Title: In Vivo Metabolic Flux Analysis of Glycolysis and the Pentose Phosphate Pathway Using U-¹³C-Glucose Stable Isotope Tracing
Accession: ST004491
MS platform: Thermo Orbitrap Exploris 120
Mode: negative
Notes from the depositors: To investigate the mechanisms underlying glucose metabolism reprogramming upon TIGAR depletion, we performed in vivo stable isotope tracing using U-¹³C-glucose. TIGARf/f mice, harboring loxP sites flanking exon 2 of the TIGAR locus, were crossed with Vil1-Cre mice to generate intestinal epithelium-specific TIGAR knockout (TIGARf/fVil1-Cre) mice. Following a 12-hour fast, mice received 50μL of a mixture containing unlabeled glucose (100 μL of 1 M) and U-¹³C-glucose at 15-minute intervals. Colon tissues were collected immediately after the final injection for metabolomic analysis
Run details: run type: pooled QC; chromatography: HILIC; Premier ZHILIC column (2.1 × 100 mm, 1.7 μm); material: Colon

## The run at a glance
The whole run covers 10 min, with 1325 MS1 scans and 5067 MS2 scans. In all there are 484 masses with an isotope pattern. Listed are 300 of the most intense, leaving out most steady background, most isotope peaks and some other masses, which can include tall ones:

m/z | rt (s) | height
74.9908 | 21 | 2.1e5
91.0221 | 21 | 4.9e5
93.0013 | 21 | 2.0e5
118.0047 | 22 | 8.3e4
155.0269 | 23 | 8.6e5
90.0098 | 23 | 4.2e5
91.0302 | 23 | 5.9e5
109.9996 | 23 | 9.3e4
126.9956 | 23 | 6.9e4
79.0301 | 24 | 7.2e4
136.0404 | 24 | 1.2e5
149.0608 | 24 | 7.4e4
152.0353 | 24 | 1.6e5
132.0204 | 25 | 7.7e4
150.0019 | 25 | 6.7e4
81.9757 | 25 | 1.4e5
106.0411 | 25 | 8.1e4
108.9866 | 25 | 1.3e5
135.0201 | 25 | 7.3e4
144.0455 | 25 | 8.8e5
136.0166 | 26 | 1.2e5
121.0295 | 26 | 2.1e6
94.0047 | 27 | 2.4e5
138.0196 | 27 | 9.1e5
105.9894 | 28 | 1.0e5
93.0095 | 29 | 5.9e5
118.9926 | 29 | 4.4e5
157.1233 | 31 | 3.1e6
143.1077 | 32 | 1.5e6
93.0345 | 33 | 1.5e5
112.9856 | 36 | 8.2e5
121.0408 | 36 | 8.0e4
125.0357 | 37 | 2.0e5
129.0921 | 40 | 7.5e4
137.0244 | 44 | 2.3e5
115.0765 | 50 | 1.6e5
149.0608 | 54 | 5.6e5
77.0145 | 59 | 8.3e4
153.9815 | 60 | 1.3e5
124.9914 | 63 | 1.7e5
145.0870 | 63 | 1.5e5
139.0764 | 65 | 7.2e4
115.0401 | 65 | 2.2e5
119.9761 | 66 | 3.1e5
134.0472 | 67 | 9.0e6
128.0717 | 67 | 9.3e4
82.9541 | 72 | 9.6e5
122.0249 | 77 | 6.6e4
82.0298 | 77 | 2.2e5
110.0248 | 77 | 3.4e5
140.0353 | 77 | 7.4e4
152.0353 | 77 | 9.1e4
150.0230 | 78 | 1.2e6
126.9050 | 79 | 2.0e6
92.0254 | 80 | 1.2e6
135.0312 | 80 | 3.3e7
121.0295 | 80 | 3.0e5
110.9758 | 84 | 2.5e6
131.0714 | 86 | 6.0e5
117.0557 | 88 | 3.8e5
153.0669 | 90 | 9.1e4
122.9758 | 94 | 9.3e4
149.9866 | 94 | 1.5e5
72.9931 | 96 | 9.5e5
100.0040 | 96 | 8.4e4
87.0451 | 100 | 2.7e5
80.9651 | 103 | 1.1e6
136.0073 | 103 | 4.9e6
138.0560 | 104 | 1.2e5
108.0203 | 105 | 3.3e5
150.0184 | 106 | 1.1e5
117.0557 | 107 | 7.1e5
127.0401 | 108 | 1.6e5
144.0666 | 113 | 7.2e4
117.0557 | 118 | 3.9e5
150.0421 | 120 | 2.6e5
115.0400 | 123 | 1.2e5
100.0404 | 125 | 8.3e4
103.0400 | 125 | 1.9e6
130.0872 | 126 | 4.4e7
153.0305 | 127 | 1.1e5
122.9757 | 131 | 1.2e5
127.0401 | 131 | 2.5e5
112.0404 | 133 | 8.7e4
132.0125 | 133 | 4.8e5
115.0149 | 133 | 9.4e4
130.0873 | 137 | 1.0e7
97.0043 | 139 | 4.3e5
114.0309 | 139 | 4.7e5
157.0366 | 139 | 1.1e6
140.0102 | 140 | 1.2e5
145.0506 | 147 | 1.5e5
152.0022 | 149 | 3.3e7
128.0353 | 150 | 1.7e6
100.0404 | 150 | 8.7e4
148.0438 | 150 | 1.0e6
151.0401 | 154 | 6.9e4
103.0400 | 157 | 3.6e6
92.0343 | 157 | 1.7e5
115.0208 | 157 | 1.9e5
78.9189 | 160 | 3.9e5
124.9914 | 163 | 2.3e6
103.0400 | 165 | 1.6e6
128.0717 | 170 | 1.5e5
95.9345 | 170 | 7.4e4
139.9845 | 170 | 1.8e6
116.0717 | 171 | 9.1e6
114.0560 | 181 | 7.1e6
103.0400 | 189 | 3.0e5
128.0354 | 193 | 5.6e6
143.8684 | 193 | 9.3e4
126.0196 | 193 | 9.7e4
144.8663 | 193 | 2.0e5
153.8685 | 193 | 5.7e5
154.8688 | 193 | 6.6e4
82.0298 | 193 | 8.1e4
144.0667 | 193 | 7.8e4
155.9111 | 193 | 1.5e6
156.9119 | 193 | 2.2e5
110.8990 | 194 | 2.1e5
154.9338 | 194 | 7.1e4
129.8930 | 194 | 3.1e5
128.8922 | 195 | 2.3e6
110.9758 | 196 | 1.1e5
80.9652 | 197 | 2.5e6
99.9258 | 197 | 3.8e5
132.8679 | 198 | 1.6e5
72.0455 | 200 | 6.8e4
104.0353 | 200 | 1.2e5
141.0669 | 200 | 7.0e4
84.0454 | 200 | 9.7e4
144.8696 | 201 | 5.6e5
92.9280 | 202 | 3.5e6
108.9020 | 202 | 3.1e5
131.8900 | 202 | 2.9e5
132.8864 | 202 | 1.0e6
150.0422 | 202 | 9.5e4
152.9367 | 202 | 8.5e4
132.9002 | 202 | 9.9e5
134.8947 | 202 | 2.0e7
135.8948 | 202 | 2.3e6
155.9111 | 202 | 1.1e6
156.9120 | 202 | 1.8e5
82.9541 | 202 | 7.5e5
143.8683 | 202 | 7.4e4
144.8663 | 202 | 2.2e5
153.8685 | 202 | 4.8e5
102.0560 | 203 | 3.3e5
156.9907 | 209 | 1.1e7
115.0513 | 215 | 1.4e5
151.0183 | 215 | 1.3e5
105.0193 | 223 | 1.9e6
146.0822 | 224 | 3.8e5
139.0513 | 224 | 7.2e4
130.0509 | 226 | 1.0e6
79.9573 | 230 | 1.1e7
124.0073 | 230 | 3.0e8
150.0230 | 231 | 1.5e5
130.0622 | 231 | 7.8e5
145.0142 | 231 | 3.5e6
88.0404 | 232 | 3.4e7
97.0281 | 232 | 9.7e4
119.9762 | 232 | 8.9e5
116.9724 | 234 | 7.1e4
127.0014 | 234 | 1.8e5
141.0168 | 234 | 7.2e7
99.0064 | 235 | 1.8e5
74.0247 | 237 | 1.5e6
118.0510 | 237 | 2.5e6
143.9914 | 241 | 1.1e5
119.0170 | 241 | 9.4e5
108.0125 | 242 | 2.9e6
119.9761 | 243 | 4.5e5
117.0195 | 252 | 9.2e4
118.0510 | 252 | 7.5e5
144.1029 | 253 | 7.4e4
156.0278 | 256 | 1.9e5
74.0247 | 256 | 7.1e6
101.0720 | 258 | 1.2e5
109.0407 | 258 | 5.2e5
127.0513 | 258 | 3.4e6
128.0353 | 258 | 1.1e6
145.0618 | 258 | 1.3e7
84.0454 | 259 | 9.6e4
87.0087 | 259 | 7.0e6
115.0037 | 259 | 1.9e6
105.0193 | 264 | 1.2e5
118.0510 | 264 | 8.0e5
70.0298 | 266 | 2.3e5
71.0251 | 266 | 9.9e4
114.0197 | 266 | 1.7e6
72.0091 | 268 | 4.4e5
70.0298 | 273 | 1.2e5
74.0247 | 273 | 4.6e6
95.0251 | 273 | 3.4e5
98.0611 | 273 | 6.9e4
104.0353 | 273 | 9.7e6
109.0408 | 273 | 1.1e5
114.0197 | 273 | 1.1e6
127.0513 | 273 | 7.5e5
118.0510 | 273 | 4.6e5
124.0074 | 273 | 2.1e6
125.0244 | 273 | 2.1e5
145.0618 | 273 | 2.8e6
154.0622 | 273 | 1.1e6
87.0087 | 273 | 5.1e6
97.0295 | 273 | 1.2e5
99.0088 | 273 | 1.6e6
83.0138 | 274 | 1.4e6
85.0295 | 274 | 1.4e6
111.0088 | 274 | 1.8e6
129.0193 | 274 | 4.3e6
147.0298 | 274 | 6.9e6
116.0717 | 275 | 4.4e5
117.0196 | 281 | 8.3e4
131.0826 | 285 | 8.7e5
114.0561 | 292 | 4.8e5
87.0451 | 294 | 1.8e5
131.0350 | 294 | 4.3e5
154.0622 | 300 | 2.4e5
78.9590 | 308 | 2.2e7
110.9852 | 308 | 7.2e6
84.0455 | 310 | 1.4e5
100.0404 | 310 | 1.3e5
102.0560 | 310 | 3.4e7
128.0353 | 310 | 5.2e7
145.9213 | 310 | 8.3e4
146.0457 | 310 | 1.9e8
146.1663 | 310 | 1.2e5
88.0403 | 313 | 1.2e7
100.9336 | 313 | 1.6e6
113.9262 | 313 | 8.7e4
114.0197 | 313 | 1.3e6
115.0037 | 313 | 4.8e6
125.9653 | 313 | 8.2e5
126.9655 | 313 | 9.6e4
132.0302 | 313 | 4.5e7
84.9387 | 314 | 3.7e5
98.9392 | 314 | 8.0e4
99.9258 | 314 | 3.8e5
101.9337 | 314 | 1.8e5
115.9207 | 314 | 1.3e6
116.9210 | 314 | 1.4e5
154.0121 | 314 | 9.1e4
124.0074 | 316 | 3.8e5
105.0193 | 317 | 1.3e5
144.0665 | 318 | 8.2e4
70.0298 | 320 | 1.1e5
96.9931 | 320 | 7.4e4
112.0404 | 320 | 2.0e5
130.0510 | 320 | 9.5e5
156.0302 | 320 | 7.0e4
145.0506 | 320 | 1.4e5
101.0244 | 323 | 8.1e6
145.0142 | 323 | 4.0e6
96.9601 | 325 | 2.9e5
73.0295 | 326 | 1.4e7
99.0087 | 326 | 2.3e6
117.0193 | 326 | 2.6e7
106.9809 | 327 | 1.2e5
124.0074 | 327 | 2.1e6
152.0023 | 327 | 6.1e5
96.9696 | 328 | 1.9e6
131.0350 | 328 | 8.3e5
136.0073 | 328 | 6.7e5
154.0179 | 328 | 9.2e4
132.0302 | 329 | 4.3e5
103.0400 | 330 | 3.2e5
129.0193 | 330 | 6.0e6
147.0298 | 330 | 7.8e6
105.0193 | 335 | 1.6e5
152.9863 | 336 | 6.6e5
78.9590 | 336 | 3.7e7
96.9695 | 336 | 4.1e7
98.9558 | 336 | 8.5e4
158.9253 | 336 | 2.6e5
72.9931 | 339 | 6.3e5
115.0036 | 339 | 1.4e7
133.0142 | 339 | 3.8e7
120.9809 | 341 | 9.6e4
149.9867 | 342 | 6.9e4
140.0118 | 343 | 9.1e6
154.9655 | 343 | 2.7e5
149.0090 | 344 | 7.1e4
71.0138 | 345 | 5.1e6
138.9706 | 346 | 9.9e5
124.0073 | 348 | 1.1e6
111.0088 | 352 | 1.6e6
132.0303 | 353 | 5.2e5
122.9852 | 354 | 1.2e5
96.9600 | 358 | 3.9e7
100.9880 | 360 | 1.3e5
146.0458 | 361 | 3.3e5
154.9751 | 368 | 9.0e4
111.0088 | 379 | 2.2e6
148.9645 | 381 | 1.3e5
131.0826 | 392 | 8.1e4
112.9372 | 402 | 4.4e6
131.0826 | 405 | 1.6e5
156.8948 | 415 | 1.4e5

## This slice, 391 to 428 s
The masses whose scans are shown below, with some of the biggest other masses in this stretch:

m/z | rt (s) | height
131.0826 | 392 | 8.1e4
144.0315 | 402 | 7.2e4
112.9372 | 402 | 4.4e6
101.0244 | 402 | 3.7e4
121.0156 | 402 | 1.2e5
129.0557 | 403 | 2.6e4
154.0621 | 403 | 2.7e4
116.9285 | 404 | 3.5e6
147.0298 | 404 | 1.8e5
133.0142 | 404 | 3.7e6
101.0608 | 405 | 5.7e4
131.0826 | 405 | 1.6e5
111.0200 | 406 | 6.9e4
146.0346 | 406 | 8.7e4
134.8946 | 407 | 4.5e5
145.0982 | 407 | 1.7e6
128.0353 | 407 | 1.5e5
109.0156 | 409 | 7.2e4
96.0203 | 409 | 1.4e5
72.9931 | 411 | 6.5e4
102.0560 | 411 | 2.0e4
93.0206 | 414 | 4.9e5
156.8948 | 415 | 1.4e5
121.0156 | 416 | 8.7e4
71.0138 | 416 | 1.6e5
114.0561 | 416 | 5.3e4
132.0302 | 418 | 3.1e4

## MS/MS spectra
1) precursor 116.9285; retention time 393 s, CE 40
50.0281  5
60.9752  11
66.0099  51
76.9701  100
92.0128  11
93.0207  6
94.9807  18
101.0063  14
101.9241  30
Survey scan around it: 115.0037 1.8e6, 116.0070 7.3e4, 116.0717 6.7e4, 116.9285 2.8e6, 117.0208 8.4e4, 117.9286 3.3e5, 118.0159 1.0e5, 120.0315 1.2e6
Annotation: Reads as inorganic or metal-containing ion.

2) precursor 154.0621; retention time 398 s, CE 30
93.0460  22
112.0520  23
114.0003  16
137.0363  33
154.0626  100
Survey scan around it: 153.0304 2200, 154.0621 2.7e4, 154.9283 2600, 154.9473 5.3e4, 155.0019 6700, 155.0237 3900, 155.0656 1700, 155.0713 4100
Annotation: The ion is C6H8N3O2-. Likely class: Carboxylic acids and derivatives.
Peaks:
  154.0626 C6H8N3O2- (precursor)
  137.0363 C6H5N2O2- (NH3 lost)
  112.0520 C4H6N3O- (C2H2O lost)
  93.0460 C5H5N2- (CH3NO2 lost)

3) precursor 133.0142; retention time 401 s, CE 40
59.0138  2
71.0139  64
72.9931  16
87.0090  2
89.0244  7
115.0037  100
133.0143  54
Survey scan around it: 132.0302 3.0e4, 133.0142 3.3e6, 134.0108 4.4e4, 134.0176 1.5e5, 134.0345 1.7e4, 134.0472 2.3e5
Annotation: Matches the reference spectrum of Malic acid. Formula C4H6O5, ion [M-H]-, structure O=C(O)CC(O)C(=O)O. (Organic acids and derivatives / Hydroxy acids and derivatives).
Peaks:
  133.0143 C4H5O5- (precursor)
  115.0037 C4H3O4- (H2O lost)
  89.0244 C3H5O3- (CO2 lost)
  87.0090 C3H3O3- (CH2O2 lost)
  72.9931 C2HO3- (C2H4O2 lost)
  71.0139 C3H3O2- (CH2O3 lost)

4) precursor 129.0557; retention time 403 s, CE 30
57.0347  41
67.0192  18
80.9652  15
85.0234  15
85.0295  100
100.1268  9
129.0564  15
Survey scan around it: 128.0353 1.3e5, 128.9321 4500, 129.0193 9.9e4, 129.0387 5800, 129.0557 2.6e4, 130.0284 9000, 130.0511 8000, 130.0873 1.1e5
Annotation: The ion is C6H9O3-.
Peaks:
  129.0564 C6H9O3- (precursor)
  85.0295 C4H5O2- (C2H4O lost)
  67.0192 C4H3O- (C2H6O2 lost)
  57.0347 C3H5O- (C3H4O2 lost)

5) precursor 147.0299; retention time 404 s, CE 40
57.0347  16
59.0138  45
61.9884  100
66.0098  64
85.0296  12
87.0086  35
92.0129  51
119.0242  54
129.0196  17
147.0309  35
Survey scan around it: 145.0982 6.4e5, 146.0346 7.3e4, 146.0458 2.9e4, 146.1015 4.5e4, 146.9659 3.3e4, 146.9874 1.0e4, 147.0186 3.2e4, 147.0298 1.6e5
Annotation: The ion is C5H7O5-.

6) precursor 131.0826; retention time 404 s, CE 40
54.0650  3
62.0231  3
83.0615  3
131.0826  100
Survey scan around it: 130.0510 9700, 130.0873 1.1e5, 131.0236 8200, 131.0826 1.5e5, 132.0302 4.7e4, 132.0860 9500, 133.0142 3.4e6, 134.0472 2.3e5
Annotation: The ion is C5H11N2O2-.

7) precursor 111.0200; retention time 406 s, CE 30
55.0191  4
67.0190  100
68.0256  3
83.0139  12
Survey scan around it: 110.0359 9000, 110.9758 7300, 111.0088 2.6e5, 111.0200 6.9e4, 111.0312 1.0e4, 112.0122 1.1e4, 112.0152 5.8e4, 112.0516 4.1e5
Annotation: Likely formula C4H4N2O2 ([M-H]-, ion C4H3N2O2-). The spectrum may be mixed.

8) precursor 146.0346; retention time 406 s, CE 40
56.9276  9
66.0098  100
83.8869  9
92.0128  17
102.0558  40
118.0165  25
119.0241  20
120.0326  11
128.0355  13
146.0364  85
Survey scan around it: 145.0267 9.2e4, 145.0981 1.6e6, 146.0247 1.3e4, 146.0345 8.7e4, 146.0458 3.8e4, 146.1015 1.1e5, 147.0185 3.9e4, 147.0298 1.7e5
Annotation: Tentative composition C7H4N3O-. The spectrum may be mixed.
Peaks:
  146.0364 C7H4N3O- (precursor)
  120.0326 C6H4N2O-•

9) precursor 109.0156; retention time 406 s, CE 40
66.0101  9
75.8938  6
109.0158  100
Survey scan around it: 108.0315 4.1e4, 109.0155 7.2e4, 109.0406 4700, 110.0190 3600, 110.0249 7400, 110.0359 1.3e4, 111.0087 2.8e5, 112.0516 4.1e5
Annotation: Tentative composition C3HN4O-. This scan alone may not settle the call.

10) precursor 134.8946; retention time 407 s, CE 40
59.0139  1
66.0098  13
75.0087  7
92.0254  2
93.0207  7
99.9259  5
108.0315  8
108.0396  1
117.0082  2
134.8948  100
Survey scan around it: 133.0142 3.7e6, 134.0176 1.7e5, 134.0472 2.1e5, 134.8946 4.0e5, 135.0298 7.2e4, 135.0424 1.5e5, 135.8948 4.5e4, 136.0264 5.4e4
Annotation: No confident formula. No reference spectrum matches.

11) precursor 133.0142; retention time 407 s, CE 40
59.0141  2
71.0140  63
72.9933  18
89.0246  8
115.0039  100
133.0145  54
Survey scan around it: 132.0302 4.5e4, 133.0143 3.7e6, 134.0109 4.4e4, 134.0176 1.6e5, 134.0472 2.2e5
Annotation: The ion is C4H5O5-. Likely class: Hydroxy acids and derivatives.
Peaks:
  133.0145 C4H5O5- (precursor)
  115.0039 C4H3O4- (H2O lost)
  89.0246 C3H5O3- (CO2 lost)
  72.9933 C2HO3- (C2H4O2 lost)
  71.0140 C3H3O2- (CH2O3 lost)

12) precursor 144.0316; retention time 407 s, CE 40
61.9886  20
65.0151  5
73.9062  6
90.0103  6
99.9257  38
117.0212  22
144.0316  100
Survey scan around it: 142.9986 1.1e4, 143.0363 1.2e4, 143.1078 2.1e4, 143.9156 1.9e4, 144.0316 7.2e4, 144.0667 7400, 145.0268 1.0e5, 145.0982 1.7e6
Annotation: Tentative composition C6H2N5-.

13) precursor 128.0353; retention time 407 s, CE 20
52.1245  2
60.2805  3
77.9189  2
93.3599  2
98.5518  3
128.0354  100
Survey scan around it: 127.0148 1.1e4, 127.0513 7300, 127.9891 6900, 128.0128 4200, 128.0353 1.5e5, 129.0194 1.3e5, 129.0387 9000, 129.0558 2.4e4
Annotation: The ion is C5H6NO3-. This scan alone may not settle the call.

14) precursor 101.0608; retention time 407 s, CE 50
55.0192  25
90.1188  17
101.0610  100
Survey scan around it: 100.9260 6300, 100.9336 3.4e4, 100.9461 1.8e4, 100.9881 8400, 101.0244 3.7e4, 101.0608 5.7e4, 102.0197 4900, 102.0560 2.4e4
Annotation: Likely formula C5H10O2 ([M-H]-, ion C5H9O2-). This scan alone may not settle the call. The spectrum may be mixed.
Peaks:
  101.0610 C5H9O2- (precursor)
  55.0192 C3H3O- (C2H6O lost)
Structure candidates for C5H10O2 [M-H]-, most likely first:
  Propyl acetate, CCCOC(C)=O: 13%
  other: 87%

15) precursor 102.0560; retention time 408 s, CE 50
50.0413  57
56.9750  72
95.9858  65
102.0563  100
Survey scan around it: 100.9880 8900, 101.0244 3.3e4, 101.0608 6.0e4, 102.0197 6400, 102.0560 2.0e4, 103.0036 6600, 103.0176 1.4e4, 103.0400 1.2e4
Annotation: Tentative composition C4H8NO2-. Much of the strong signal is not assigned to this ion.

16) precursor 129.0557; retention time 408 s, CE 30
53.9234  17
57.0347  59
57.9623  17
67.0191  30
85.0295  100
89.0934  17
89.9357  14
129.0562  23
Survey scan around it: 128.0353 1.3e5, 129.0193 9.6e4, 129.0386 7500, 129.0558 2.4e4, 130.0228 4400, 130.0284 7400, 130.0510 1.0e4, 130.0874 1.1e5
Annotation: The ion is C6H9O3-.
Peaks:
  129.0562 C6H9O3- (precursor)
  85.0295 C4H5O2- (C2H4O lost)
  67.0191 C4H3O- (C2H6O2 lost)
  57.0347 C3H5O- (C3H4O2 lost)

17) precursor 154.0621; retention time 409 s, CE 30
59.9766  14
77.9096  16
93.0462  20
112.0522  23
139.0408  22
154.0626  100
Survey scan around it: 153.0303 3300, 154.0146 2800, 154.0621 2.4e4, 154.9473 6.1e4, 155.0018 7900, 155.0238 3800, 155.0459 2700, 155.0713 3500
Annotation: The ion is C6H8N3O2-.

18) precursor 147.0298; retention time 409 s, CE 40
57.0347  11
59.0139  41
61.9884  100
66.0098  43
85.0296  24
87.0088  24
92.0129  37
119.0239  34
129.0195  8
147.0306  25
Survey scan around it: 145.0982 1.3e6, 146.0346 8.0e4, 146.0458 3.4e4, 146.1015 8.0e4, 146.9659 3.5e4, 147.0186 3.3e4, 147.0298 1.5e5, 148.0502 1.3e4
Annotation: The ion is C5H7O5-.

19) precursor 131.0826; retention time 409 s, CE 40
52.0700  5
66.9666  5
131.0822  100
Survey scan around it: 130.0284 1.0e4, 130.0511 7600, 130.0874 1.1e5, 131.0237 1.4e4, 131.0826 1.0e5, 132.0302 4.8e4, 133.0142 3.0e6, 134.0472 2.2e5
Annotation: The ion is C5H11N2O2-. This scan alone may not settle the call.

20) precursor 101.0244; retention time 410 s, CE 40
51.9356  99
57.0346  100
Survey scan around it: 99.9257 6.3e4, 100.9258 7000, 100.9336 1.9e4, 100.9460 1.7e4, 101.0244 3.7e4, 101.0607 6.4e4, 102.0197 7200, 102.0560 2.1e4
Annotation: Tentative composition C4H5O3-. This scan alone may not settle the call. The spectrum may be mixed.
Peaks:
  57.0346 C3H5O- (CO2 lost)

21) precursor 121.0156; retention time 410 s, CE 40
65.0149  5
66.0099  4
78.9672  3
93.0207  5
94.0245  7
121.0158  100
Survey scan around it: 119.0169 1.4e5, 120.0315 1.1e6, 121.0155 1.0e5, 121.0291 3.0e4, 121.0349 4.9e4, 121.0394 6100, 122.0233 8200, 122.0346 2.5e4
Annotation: Tentative composition C4HN4O-.
Peaks:
  121.0158 C4HN4O- (precursor)
  65.0149 C3HN2- (CN2O lost)

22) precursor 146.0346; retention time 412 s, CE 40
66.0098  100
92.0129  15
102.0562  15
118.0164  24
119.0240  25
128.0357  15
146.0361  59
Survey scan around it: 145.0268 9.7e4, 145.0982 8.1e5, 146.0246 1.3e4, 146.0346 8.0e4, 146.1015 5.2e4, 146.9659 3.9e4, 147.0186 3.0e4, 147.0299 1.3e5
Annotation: Tentative composition C7H4N3O-. The spectrum may be mixed.

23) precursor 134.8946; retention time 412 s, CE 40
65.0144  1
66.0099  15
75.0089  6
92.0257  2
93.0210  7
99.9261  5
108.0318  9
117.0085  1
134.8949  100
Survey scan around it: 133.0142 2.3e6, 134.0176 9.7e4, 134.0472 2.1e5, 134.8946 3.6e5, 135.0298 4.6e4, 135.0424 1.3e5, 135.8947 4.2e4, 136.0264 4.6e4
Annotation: No confident formula. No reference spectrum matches.

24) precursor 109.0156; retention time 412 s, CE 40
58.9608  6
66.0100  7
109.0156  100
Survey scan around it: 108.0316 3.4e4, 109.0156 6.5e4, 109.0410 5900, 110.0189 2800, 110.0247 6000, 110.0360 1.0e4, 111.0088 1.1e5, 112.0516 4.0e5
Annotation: Tentative composition C3HN4O-. This scan alone may not settle the call.

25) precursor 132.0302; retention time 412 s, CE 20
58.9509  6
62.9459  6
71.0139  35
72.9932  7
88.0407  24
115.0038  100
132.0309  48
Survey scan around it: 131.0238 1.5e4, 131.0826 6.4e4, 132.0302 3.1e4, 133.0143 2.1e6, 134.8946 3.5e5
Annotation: The ion is C4H6NO4-. Likely class: Carboxylic acids and derivatives.
Peaks:
  132.0309 C4H6NO4- (precursor)
  115.0038 C4H3O4- (NH3 lost)
  88.0407 C3H6NO2- (CO2 lost)
  72.9932 C2HO3- (C2H5NO lost)
  71.0139 C3H3O2- (CH3NO2 lost)

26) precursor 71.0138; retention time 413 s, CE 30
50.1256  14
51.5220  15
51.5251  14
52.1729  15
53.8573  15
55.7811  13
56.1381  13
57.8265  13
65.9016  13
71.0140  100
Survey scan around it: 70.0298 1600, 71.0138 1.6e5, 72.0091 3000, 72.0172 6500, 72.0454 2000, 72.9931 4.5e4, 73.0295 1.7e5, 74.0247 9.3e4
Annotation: Tentative composition C3H3O2-. This scan alone may not settle the call. Much of the strong signal is not assigned to this ion.

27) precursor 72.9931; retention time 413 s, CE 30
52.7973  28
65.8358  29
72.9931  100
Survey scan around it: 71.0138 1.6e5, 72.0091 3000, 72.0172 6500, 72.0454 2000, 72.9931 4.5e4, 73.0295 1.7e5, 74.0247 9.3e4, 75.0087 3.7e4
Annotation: The ion is C2HO3-. Another ion of the same compound would help confirm this. The spectrum may be mixed.

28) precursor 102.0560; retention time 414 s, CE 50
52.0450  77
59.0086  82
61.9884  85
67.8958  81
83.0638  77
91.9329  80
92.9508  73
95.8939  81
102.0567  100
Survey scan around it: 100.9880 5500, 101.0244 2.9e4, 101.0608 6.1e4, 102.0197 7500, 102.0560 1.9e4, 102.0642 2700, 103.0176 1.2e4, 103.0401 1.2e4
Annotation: Tentative composition C4H8NO2-. Much of the strong signal is not assigned to this ion. The spectrum may be mixed.

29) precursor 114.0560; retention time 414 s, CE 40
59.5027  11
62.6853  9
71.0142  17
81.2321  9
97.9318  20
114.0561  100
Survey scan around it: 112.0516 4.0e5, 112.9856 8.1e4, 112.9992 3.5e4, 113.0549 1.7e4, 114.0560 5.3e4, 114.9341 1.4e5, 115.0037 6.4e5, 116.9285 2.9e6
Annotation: Likely formula C5H9NO2 ([M-H]-, ion C5H8NO2-).

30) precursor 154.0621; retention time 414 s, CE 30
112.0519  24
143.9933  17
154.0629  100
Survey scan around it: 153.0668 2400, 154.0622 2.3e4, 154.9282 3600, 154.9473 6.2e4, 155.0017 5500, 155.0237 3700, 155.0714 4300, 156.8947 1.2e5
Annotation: The ion is C6H8N3O2-. This scan alone may not settle the call.
Peaks:
  154.0629 C6H8N3O2- (precursor)
  112.0519 C4H6N3O- (C2H2O lost)

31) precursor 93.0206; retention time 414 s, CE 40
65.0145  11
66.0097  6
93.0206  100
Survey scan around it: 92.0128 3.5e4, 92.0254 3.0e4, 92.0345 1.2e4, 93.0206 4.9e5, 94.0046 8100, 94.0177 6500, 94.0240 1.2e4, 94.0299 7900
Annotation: Likely formula C3H2N4 ([M-H]-, ion C3HN4-).

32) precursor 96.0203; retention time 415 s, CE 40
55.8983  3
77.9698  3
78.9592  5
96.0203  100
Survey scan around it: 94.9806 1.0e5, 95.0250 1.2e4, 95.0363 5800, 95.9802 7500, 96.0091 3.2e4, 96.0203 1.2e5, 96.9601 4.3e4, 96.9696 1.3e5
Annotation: Tentative composition C3H2N3O-. This scan alone may not settle the call.

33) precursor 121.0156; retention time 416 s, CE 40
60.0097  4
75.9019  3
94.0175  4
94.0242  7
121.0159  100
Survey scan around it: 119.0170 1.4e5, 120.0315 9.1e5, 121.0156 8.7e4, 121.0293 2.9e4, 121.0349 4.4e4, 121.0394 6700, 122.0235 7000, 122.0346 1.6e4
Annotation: Tentative composition C4HN4O-. This scan alone may not settle the call.

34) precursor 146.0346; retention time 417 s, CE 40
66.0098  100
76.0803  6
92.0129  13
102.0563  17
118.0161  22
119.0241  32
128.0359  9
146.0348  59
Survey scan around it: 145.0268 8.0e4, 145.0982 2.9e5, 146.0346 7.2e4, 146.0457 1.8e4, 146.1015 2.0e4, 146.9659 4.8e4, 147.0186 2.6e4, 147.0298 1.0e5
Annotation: Precursor loses HCN to 119.0241. No confident formula. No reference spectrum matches.

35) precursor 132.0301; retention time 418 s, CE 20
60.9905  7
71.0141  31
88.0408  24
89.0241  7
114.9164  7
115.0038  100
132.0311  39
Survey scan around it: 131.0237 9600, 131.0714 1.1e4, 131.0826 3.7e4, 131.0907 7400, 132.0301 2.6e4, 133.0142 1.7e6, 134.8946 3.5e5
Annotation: The ion is C4H6NO4-. Likely class: Carboxylic acids and derivatives.
Peaks:
  132.0311 C4H6NO4- (precursor)
  115.0038 C4H3O4- (NH3 lost)
  89.0241 C3H5O3- (HNCO lost)
  88.0408 C3H6NO2- (CO2 lost)
  71.0141 C3H3O2- (CH3NO2 lost)

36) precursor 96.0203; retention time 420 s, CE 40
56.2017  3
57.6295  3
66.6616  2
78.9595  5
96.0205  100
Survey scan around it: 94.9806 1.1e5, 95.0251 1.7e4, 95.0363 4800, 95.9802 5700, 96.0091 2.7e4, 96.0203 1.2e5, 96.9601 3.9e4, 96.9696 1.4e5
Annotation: Tentative composition C3H2N3O-. This scan alone may not settle the call.

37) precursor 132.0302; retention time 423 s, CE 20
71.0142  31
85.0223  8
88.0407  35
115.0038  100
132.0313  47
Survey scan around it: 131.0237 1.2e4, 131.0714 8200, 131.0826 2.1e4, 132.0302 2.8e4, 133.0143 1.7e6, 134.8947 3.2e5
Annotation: The ion is C4H6NO4-. Likely class: Carboxylic acids and derivatives.
Peaks:
  132.0313 C4H6NO4- (precursor)
  115.0038 C4H3O4- (NH3 lost)
  88.0407 C3H6NO2- (CO2 lost)
  71.0142 C3H3O2- (CH3NO2 lost)

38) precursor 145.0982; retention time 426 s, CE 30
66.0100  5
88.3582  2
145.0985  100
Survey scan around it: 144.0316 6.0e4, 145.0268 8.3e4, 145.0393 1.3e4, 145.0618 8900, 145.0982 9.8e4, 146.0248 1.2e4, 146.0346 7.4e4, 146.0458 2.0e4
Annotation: Tentative composition C6H13N2O2-. This scan alone may not settle the call. The spectrum may be mixed.

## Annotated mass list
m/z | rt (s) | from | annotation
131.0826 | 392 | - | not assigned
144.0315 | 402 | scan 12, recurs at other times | tentatively C6H2N5- (perhaps background, or a peak's tail)
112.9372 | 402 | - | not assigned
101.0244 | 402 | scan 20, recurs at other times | tentatively C4H5O3- (the spectrum may be mixed) (perhaps background, or a peak's tail)
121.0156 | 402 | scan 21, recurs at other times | tentatively C4HN4O- (perhaps background, or a peak's tail)
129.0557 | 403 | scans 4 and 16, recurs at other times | C6H9O3- (perhaps background, or a peak's tail)
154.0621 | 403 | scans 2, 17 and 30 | C6H8N3O2-
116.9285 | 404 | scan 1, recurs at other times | probably an inorganic or metal-containing ion (perhaps background, or a peak's tail)
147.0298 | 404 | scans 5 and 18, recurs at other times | probably C5H7O5- (perhaps background, or a peak's tail)
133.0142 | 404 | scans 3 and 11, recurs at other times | putatively Malic acid, C4H6O5 [M-H]- (perhaps background, or a peak's tail)
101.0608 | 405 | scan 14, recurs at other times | probably C5H10O2 [M-H]- (the spectrum may be mixed) (perhaps background, or a peak's tail)
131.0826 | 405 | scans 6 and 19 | probably C5H11N2O2-
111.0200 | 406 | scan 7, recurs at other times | probably C4H4N2O2 [M-H]- (the spectrum may be mixed) (perhaps background, or a peak's tail)
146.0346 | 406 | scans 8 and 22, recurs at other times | tentatively C7H4N3O- (the spectrum may be mixed) (perhaps background, or a peak's tail)
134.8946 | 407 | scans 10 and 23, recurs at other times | not assigned (perhaps background, or a peak's tail)
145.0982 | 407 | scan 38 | tentatively C6H13N2O2- (the spectrum may be mixed)
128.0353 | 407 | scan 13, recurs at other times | probably C5H6NO3- (perhaps background, or a peak's tail)
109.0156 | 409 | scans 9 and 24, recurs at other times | tentatively C3HN4O- (perhaps background, or a peak's tail)
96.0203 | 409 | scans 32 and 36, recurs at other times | tentatively C3H2N3O- (perhaps background, or a peak's tail)
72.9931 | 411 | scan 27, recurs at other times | probably C2HO3- (the spectrum may be mixed) (perhaps background, or a peak's tail)
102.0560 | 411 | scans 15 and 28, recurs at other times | tentatively C4H8NO2- (the spectrum may be mixed) (perhaps background, or a peak's tail)
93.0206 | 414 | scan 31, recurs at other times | probably C3H2N4 [M-H]- (perhaps background, or a peak's tail)
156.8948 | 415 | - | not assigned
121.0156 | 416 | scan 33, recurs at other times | tentatively C4HN4O- (perhaps background, or a peak's tail)
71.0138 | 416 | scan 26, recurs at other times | tentatively C3H3O2- (the spectrum may be mixed) (perhaps background, or a peak's tail)
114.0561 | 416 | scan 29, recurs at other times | probably C5H9NO2 [M-H]- (perhaps background, or a peak's tail)
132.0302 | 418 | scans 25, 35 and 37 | C4H6NO4-